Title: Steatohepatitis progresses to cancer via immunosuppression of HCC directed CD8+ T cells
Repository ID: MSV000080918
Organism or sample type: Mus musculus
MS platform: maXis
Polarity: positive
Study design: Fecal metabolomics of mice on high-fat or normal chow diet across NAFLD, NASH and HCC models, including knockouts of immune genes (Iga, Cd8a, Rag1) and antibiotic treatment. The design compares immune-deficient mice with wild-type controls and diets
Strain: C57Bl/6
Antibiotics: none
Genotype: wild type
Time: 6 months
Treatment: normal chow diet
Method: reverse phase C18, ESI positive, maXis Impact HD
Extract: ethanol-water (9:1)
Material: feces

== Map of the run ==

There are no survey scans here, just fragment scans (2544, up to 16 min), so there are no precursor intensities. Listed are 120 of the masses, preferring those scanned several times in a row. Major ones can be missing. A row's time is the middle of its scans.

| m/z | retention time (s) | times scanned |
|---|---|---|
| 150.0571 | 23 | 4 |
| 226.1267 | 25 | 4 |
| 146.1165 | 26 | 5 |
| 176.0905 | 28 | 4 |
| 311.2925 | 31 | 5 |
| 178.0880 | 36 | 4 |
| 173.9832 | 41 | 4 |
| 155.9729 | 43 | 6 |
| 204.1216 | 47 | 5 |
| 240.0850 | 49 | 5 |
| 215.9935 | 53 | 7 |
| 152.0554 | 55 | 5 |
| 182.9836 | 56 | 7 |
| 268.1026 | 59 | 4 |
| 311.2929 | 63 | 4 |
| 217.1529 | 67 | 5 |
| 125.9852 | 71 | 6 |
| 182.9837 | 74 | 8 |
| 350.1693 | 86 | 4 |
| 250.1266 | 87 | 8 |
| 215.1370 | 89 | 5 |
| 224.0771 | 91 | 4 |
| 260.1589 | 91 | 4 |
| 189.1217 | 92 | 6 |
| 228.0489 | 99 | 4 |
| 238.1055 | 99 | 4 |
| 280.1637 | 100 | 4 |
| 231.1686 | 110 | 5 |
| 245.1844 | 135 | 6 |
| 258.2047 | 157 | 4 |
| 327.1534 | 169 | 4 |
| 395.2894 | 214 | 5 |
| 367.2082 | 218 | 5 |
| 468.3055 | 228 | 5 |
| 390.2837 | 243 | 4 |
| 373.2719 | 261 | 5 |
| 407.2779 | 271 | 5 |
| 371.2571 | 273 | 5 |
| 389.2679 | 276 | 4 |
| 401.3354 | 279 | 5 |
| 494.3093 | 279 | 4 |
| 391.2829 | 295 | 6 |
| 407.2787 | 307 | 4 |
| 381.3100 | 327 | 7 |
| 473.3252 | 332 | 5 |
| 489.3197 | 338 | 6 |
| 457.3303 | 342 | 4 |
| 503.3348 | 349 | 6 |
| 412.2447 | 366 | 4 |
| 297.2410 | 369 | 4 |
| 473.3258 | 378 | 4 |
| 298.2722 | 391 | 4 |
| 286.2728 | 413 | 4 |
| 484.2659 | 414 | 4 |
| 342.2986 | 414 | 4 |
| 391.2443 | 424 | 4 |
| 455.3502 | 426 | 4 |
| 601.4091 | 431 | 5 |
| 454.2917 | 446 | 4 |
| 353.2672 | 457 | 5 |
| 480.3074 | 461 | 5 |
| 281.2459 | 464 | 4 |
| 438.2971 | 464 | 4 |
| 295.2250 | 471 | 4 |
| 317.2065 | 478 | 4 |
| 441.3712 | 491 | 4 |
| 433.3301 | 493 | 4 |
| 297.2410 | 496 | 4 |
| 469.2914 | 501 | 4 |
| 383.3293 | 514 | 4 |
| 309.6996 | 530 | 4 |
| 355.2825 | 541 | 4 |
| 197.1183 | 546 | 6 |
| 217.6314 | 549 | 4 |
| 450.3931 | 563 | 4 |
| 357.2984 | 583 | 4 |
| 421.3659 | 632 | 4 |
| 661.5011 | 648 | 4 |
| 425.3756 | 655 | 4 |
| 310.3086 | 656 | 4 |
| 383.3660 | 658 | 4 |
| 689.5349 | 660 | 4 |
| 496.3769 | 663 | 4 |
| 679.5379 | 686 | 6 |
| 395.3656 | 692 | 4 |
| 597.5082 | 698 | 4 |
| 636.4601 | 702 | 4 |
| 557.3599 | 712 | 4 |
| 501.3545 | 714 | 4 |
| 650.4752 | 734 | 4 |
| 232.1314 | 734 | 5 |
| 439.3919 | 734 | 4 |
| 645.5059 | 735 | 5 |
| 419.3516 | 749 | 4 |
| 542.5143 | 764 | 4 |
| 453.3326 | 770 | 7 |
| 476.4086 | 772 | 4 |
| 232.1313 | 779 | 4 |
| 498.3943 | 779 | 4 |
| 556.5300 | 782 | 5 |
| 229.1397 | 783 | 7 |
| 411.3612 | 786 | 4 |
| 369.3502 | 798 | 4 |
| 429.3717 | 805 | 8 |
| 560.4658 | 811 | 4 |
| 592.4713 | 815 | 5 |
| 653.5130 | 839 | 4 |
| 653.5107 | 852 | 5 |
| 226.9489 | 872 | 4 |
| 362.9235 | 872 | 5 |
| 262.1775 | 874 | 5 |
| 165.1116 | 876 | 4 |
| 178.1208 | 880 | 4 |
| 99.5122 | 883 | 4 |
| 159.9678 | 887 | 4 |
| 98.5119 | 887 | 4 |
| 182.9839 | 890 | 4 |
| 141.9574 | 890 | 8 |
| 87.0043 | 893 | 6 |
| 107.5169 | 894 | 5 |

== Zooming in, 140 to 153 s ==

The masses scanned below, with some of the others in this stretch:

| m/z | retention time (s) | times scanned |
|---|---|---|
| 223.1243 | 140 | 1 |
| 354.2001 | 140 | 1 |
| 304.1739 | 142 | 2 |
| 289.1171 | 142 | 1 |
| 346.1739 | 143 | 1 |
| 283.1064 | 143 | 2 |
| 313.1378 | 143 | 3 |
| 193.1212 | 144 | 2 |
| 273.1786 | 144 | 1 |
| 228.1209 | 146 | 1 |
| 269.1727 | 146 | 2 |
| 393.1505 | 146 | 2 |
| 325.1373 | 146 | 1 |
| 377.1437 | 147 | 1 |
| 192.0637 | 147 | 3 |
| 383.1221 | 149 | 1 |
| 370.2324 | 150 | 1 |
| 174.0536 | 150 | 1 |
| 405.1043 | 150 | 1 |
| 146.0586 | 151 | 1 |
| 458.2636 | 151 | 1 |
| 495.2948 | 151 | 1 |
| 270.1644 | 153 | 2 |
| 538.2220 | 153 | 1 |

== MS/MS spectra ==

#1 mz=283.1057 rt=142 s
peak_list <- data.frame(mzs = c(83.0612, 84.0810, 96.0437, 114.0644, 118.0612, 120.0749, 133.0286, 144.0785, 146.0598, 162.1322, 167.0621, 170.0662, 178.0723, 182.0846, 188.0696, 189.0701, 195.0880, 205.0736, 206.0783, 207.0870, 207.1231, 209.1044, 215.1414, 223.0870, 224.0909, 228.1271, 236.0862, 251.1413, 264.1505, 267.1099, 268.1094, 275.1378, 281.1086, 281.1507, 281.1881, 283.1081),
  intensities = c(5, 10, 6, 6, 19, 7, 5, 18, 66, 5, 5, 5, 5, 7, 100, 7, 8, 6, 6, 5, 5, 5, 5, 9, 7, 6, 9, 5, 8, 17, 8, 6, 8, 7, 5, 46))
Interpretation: C16H15N2O3+; most likely C16H14N2O3 as [M+H]+. No structure assigned. Confidence 0.97.
Fragment ions: 283.1081: C16H15N2O3+ (precursor); 209.1044: C14H13N2+ loss of C2H2O3; 206.0783: C11H12NO3+ loss of C5H3N; 205.0736: C14H9N2+ loss of C2H6O3; 188.0696: C11H10NO2+ loss of C5H5NO; 146.0598: C9H8NO+; 133.0286: C8H5O2+; 96.0437: C5H6NO+

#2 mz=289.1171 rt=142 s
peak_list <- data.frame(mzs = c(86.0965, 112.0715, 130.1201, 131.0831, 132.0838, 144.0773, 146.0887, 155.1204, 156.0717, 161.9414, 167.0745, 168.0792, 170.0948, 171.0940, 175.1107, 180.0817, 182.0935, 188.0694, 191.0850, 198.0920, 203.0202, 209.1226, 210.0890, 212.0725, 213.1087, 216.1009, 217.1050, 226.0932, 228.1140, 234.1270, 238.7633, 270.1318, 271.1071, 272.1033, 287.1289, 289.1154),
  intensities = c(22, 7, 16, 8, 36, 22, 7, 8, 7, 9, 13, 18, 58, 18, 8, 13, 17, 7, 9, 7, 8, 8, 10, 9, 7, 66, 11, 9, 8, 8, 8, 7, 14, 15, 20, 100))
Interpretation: C15H17N2O4+; most likely C15H16N2O4 as [M+H]+. No structure assigned. Confidence 0.87.
Fragment ions: 289.1154: C15H17N2O4+ (precursor); 271.1071: C15H15N2O3+ loss of H2O; 226.0932: C10H14N2O4+•; 216.1009: C13H14NO2+ loss of C2H3NO2; 210.0890: C14H12NO+ loss of CH5NO3; 188.0694: C11H10NO2+; 182.0935: C10H14O3+•; 175.1107: C12H15O+; 170.0948: C12H12N+; 168.0792: C12H10N+; 86.0965: C5H12N+
Structure candidates for C15H16N2O4 [M+H]+, most likely first: O=C(O)CCC1(C(=O)O)NCCc2c1[nH]c1ccccc21 0.14; O=C(O)CCC1NC(C(=O)O)Cc2c1[nH]c1ccccc21 0.07; Cc1ccc2c3c(n(CC(=O)O)c2c1)CCN(C(=O)O)C3 0.05; Cc1ccc2c(c1)c1c(n2CC(=O)O)CCN(C(=O)O)C1 0.05; something else 0.69

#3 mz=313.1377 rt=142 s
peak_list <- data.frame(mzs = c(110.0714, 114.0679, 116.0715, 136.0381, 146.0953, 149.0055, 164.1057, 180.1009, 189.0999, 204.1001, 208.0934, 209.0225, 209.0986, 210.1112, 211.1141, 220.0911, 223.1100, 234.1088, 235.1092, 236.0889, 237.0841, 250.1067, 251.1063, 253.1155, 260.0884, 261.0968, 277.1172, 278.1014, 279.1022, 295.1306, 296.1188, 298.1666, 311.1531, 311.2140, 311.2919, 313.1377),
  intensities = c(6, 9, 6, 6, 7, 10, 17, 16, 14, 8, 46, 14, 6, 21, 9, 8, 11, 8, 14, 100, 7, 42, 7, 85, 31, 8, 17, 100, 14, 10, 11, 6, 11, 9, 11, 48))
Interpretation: Tentative composition C14H21N2O6+. Confidence 0.80.
Fragment ions: 313.1377: C14H21N2O6+ (precursor); 278.1014: C14H16NO5+ loss of H2O + NH3; 277.1172: C14H17N2O4+ loss of 2 H2O; 260.0884: C14H14NO4+ loss of 2 H2O + NH3; 253.1155: C12H17N2O4+ loss of C2H4O2; 250.1067: C13H16NO4+ loss of CH5NO2; 237.0841: C11H13N2O4+ loss of C3H8O2; 236.0889: C12H14NO4+ loss of C2H7NO2; 210.1112: C11H16NO3+; 204.1001: C12H14NO2+; 189.0999: C11H13N2O+; 180.1009: C10H14NO2+; 164.1057: C10H14NO+; 146.0953: C10H12N+; 136.0381: C7H6NO2+

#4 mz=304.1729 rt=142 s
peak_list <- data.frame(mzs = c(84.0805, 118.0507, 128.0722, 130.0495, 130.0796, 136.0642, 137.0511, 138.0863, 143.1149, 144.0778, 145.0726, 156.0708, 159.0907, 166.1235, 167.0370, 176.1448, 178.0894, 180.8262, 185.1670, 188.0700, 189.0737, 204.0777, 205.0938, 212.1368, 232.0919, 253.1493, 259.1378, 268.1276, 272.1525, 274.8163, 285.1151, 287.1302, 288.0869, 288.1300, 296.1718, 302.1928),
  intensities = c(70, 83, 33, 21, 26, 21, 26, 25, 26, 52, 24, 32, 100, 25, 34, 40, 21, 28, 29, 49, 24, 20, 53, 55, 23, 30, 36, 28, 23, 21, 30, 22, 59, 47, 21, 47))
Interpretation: Low-mass fragments fit 130.0495 C5H8NO3+, 84.0805 C5H10N+.

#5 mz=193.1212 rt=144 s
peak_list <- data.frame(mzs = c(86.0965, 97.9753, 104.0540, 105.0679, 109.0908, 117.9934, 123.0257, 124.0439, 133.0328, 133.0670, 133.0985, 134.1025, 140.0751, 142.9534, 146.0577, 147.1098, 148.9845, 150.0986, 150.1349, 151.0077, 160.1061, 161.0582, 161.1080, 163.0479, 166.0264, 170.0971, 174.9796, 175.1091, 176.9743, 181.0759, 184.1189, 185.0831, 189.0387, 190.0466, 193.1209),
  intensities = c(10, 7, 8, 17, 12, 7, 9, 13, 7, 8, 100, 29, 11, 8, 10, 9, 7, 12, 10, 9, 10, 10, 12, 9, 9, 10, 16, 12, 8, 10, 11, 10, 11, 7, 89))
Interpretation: The ion is C12H17O2+. Much of the strong signal is not assigned to this ion.

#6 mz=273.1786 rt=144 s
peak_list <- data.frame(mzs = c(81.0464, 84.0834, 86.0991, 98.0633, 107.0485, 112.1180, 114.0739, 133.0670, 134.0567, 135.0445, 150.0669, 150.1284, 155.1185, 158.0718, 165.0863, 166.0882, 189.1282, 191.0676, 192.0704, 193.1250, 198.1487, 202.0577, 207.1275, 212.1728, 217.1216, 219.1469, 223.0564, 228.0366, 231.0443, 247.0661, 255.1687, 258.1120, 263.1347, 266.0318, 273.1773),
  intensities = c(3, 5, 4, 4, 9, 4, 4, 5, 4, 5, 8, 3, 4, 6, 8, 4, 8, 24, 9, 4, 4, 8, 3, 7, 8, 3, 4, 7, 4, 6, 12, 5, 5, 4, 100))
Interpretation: Mass differences fit H2O to 255.1687, 3 H2O to 219.1469.

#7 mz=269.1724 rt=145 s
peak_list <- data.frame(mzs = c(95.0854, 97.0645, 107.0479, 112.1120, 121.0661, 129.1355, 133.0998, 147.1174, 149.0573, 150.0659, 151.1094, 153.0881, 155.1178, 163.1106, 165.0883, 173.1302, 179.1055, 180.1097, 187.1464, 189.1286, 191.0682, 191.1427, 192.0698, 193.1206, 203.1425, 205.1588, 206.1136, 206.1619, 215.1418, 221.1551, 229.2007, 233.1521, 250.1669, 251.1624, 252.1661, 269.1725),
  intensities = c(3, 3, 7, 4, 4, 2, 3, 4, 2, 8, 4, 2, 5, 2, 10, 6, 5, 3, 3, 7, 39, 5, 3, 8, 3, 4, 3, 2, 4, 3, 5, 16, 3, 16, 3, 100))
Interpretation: C15H25O4+; most likely C15H24O4 as [M+H]+. No structure assigned. Confidence 0.89.
Fragment ions: 269.1725: C15H25O4+ (precursor); 251.1624: C15H23O3+ loss of H2O; 233.1521: C15H21O2+ loss of 2 H2O; 215.1418: C15H19O+ loss of 3 H2O; 205.1588: C14H21O+ loss of CH2O2 + H2O; 203.1425: C14H19O+; 193.1206: C12H17O2+ loss of C3H8O2; 191.1427: C13H19O+ loss of C2H6O3; 187.1464: C14H19+; 179.1055: C11H15O2+ loss of C4H10O2; 173.1302: C13H17+; 163.1106: C11H15O+; 150.0659: C9H10O2+•; 133.0998: C10H13+; 107.0479: C7H7O+; 97.0645: C6H9O+; 95.0854: C7H11+

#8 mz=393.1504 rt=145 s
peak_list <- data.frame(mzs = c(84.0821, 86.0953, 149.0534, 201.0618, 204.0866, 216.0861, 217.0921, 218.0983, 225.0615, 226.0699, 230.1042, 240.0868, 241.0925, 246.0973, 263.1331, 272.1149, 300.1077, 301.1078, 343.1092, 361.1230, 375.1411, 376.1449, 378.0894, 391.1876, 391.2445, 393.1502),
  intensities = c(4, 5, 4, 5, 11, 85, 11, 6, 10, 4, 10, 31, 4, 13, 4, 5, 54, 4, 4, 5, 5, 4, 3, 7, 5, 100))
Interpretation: [M+H]+ of C16H20N6O6; best candidate, uncertain: COC(=O)NC(C(=O)OC)C(O)Cc1c(C)nc2n(C)c3nc[nH]c3c(=O)n12. Confidence 0.63.
Fragment ions: 393.1502: C16H21N6O6+ (precursor); 375.1411: C16H19N6O5+ loss of H2O; 361.1230: C15H17N6O5+ loss of CH4O; 300.1077: C14H14N5O3+ loss of C2H7NO3; 230.1042: C13H14N2O2+•; 86.0953: C5H12N+
Structure candidates for C16H20N6O6 [M+H]+, most likely first: COC(=O)NC(C(=O)OC)C(O)Cc1c(C)nc2n(C)c3nc[nH]c3c(=O)n12 0.63; COC(=O)NC(CC(O)c1c(C)nc2n(C)c3nc[nH]c3c(=O)n12)C(=O)OC (in silico) 0.03; something else 0.34

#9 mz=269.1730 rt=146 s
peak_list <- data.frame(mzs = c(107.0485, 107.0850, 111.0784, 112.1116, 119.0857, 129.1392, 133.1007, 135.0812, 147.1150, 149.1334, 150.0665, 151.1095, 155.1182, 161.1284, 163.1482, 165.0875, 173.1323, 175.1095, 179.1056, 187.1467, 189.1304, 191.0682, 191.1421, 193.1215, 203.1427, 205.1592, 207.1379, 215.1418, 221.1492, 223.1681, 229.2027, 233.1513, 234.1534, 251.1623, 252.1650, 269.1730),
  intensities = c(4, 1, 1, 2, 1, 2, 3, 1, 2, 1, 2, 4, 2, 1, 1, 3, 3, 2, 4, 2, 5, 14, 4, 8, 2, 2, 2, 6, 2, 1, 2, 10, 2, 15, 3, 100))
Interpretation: C15H25O4+; most likely C15H24O4 as [M+H]+. No structure assigned. Confidence 0.95.
Fragment ions: 269.1730: C15H25O4+ (precursor); 251.1623: C15H23O3+ loss of H2O; 233.1513: C15H21O2+ loss of 2 H2O; 223.1681: C14H23O2+ loss of CH2O2; 215.1418: C15H19O+ loss of 3 H2O; 207.1379: C13H19O2+ loss of C2H6O2; 203.1427: C14H19O+; 193.1215: C12H17O2+ loss of C3H8O2; 191.1421: C13H19O+ loss of C2H6O3; 187.1467: C14H19+; 179.1056: C11H15O2+ loss of C4H10O2; 175.1095: C12H15O+; 173.1323: C13H17+; 163.1482: C12H19+; 151.1095: C10H15O+; 150.0665: C9H10O2+•; 147.1150: C11H15+; 133.1007: C10H13+; 119.0857: C9H11+; 107.0850: C8H11+; 107.0485: C7H7O+

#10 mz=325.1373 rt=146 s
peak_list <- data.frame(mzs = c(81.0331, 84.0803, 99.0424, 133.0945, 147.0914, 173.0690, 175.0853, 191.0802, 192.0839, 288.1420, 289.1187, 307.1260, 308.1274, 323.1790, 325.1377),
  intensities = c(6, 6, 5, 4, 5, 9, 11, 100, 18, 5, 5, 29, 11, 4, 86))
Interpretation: [M+H]+ of C15H20N2O6, probably Quinoxalinedione + 2Methyl +, Cc1cc2[nH]c(=O)c(=O)n(CC(O)C(O)C(O)CO)c2cc1C. Confidence 0.75. Class: Diazanaphthalenes.
Fragment ions: 325.1377: C15H21N2O6+ (precursor); 307.1260: C15H19N2O5+ loss of H2O; 191.0802: C10H11N2O2+ from *n1c(=O)c(=O)[nH]c2cc(C)c(C)cc21; 175.0853: C10H11N2O+; 173.0690: C10H9N2O+; 147.0914: C9H11N2+; 99.0424: C5H7O2+; 84.0803: C5H10N+; 81.0331: C5H5O+
Structure candidates for C15H20N2O6 [M+H]+, most likely first: Quinoxalinedione + 2Methyl +, Cc1cc2[nH]c(=O)c(=O)n(CC(O)C(O)C(O)CO)c2cc1C 0.75; Cc1cc2[nH]c(=O)c(=O)[nH]c2c(CC(O)C(O)C(O)CO)c1C 0.05; something else 0.20

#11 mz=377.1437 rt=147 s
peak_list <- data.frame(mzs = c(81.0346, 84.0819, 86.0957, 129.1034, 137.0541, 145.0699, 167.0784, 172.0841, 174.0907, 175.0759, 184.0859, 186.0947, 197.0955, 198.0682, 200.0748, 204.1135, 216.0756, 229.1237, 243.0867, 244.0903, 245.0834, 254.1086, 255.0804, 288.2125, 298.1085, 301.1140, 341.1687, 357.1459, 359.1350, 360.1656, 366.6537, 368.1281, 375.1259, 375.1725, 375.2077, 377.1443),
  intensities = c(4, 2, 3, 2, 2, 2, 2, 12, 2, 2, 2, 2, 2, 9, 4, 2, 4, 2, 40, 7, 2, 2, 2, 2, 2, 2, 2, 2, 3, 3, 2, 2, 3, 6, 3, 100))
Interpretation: [M+H]+ of C17H20N4O6; best candidate, uncertain: Riboflavin, Cc1cc2nc3c(=O)[nH]c(=O)nc-3n(CC(O)C(O)C(O)CO)c2cc1C. Confidence 0.58. Class: Pteridines and derivatives.
Fragment ions: 377.1443: C17H21N4O6+ (precursor); 359.1350: C17H19N4O5+ loss of H2O; 243.0867: C12H11N4O2+; 216.0756: C11H10N3O2+; 197.0955: C14H13O+; 184.0859: C11H10N3+; 145.0699: C4H9N4O2+; 137.0541: C3H9N2O4+; 86.0957: C5H12N+
Structure candidates for C17H20N4O6 [M+H]+, most likely first: Riboflavin, Cc1cc2nc3c(=O)[nH]c(=O)nc-3n(CC(O)C(O)C(O)CO)c2cc1C 0.58; Cc1ccc2c(nc3c(=O)[nH]c(=O)nc-3n2CC(O)C(O)C(O)CO)c1C 0.10; C=c1nc2c(c(=O)[nH]1)=Nc1cc(C)c(O)cc1N2CC(O)C(O)C(O)CO 0.06; Cc1ccc2nc3c(=O)[nH]c(=O)nc-3n(CC(O)C(O)C(O)CO)c2c1C 0.03; something else 0.23

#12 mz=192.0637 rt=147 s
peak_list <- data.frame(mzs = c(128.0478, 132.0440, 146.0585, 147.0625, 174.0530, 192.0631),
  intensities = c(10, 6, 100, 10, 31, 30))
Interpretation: The ion is C10H10NO3+. Confidence 1.00. Class: Indoles and derivatives.
Fragment ions: 192.0631: C10H10NO3+ (precursor); 174.0530: C10H8NO2+ loss of H2O; 146.0585: C9H8NO+ loss of CH2O2; 132.0440: C8H6NO+ loss of C2H4O2; 128.0478: C9H6N+ loss of CH2O2 + H2O

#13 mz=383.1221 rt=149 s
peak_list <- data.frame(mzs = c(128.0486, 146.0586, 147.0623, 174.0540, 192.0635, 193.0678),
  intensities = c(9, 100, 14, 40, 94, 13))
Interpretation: The ion is C20H19N2O6+. Confidence 0.94. Class: Indoles and derivatives.
Fragment ions: 192.0635: C10H10NO3+; 174.0540: C10H8NO2+; 146.0586: C9H8NO+; 128.0486: C9H6N+

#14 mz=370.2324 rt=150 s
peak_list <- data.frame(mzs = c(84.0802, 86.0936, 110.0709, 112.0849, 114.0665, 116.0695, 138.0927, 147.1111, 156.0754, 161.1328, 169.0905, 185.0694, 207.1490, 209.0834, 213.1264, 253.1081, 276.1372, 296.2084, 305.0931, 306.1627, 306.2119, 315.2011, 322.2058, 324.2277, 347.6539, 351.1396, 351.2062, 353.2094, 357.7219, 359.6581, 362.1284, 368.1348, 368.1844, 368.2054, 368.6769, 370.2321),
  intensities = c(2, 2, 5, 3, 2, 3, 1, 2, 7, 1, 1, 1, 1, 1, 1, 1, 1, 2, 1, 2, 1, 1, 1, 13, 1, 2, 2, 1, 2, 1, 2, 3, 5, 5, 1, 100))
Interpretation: Tentative composition C18H32N3O5+. Confidence 0.78.
Fragment ions: 370.2321: C18H32N3O5+ (precursor); 324.2277: C17H30N3O3+ loss of CH2O2; 296.2084: C16H28N2O3+•; 213.1264: C15H17O+; 207.1490: C12H19N2O+; 185.0694: C11H9N2O+; 156.0754: C6H10N3O2+; 147.1111: C6H15N2O2+; 116.0695: C5H10NO2+; 112.0849: C5H10N3+; 110.0709: C5H8N3+; 84.0802: C5H10N+

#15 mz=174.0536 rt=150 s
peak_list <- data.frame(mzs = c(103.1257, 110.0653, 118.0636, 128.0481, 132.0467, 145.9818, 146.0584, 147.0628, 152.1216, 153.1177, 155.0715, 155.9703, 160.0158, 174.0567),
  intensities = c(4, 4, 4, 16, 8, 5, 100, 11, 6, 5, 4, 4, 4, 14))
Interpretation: The ion is C10H8NO2+. A better scan would help confirm this. Confidence 0.91.
Fragment ions: 146.0584: C9H8NO+ loss of CO; 128.0481: C9H6N+ loss of CH2O2; 118.0636: C8H8N+ loss of C2O2
Structure candidates, most likely first: N-Phenylmaleimide, O=C1C=CC(=O)N1c1ccccc1 as [M+H]+ 0.07; (2-oxo-2,3-dihydro-1H-indol-3-yl)acetic acid, O=C(O)CC1C(O)=Nc2ccccc21 as [M+H-H2O]+ 0.05; something else 0.88

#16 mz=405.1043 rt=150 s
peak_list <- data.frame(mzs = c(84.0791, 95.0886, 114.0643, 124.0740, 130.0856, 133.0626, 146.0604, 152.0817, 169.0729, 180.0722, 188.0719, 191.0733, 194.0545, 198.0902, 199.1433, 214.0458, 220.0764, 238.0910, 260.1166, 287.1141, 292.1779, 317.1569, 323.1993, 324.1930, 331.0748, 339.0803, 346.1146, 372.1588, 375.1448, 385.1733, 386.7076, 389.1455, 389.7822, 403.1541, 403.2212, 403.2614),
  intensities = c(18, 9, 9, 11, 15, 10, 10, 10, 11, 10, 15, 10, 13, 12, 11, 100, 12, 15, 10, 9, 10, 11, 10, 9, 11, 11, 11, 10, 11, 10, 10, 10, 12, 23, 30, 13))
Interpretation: Tentative composition C20H18N2NaO6+. This ion alone may not settle the call. Confidence 0.57.
Fragment ions: 339.0803: C17H16NaO6+ loss of C3H2N2; 214.0458: C10H9NNaO3+; 198.0902: C13H12NO+; 169.0729: C9H10N2Na+; 152.0817: C9H12O2+•; 133.0626: C7H10NaO+; 130.0856: C6H12NO2+; 124.0740: C7H10NO+; 84.0791: C5H10N+

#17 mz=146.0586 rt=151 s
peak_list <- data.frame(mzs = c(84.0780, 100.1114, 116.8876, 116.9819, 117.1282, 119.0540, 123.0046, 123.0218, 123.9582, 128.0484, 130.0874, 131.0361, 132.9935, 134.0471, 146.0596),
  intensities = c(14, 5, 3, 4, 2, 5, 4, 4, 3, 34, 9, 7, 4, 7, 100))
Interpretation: The ion is C9H8NO+. A better scan would help confirm this.

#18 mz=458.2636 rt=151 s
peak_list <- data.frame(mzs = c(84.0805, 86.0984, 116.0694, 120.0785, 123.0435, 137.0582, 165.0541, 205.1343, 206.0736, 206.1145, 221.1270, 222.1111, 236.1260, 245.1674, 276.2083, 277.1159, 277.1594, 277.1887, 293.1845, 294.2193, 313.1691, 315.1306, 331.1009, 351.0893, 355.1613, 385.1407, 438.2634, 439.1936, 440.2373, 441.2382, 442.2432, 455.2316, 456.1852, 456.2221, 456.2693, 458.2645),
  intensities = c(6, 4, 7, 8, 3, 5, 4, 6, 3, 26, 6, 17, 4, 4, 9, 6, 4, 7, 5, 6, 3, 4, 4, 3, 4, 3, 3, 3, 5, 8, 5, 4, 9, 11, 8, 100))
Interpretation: Tentative composition C25H36N3O5+. Confidence 0.65.
Fragment ions: 458.2645: C25H36N3O5+ (precursor); 442.2432: C25H34N2O5+•; 441.2382: C25H33N2O5+ loss of NH3; 355.1613: C20H23N2O4+; 315.1306: C17H19N2O4+; 313.1691: C22H21N2+; 294.2193: C21H28N+; 293.1845: C16H25N2O3+; 277.1887: C16H25N2O2+; 277.1159: C14H17N2O4+; 276.2083: C18H28O2+•; 236.1260: C13H18NO3+; 222.1111: C12H16NO3+; 221.1270: C12H17N2O2+; 165.0541: C9H9O3+; 137.0582: C8H9O2+; 123.0435: C7H7O2+; 116.0694: C5H10NO2+; 84.0805: C5H10N+

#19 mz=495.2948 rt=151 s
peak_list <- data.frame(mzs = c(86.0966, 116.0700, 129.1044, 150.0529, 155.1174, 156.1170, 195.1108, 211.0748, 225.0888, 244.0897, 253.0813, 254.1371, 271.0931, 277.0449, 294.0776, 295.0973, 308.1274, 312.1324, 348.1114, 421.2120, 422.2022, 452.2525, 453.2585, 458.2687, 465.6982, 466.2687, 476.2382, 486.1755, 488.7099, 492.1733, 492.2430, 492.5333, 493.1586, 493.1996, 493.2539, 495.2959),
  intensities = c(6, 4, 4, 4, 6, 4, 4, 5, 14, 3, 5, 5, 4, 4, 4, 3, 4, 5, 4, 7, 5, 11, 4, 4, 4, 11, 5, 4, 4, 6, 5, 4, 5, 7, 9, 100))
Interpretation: C28H39N4O4+; most likely C28H38N4O4 as [M+H]+. No structure assigned. A better scan would help confirm this. Confidence 0.87.
Fragment ions: 495.2959: C28H39N4O4+ (precursor); 466.2687: C27H36N3O4+ loss of CH3N; 452.2525: C26H34N3O4+ loss of C2H5N; 422.2022: C24H28N3O4+ loss of C4H11N; 421.2120: C25H29N2O4+ loss of C3H10N2; 312.1324: C17H18N3O3+; 308.1274: C19H18NO3+; 254.1371: C13H20NO4+; 253.0813: C14H11N3O2+•; 225.0888: C15H13O2+; 211.0748: C14H11O2+; 195.1108: C10H15N2O2+; 155.1174: C8H15N2O+; 116.0700: C5H10NO2+; 86.0966: C5H12N+

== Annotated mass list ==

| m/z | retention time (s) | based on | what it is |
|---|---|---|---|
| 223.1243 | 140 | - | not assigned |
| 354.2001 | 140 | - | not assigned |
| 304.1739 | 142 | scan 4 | not assigned |
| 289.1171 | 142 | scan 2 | probably C15H16N2O4 [M+H]+ |
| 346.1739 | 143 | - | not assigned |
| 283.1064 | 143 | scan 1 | probably C16H14N2O3 [M+H]+ |
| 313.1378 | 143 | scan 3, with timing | tentatively C14H21N2O6+, though it may just be [M+2Na-H]+ of the molecule that gives 269.1727 (C15H24O4) |
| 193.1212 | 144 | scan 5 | probably C12H17O2+ (the spectrum may be mixed) |
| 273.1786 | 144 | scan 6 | not assigned |
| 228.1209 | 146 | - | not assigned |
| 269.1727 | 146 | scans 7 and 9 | probably C15H24O4 [M+H]+ |
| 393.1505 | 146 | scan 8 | tentatively COC(=O)NC(C(=O)OC)C(O)Cc1c(C)nc2n(C)c3nc[nH]c3c(=O)n12, C16H20N6O6 [M+H]+ |
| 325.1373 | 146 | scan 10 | likely Quinoxalinedione + 2Methyl +, C15H20N2O6 [M+H]+ |
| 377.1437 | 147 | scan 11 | tentatively Riboflavin, C17H20N4O6 [M+H]+ |
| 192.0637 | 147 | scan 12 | C10H10NO3+ |
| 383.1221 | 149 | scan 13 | C20H19N2O6+ |
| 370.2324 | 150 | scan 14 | tentatively C18H32N3O5+ |
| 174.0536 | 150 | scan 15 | probably C10H8NO2+ |
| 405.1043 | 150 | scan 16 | tentatively C20H18N2NaO6+ |
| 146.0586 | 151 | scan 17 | probably C9H8NO+ |
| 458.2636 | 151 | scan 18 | tentatively C25H36N3O5+ |
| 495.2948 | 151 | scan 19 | probably C28H38N4O4 [M+H]+ |
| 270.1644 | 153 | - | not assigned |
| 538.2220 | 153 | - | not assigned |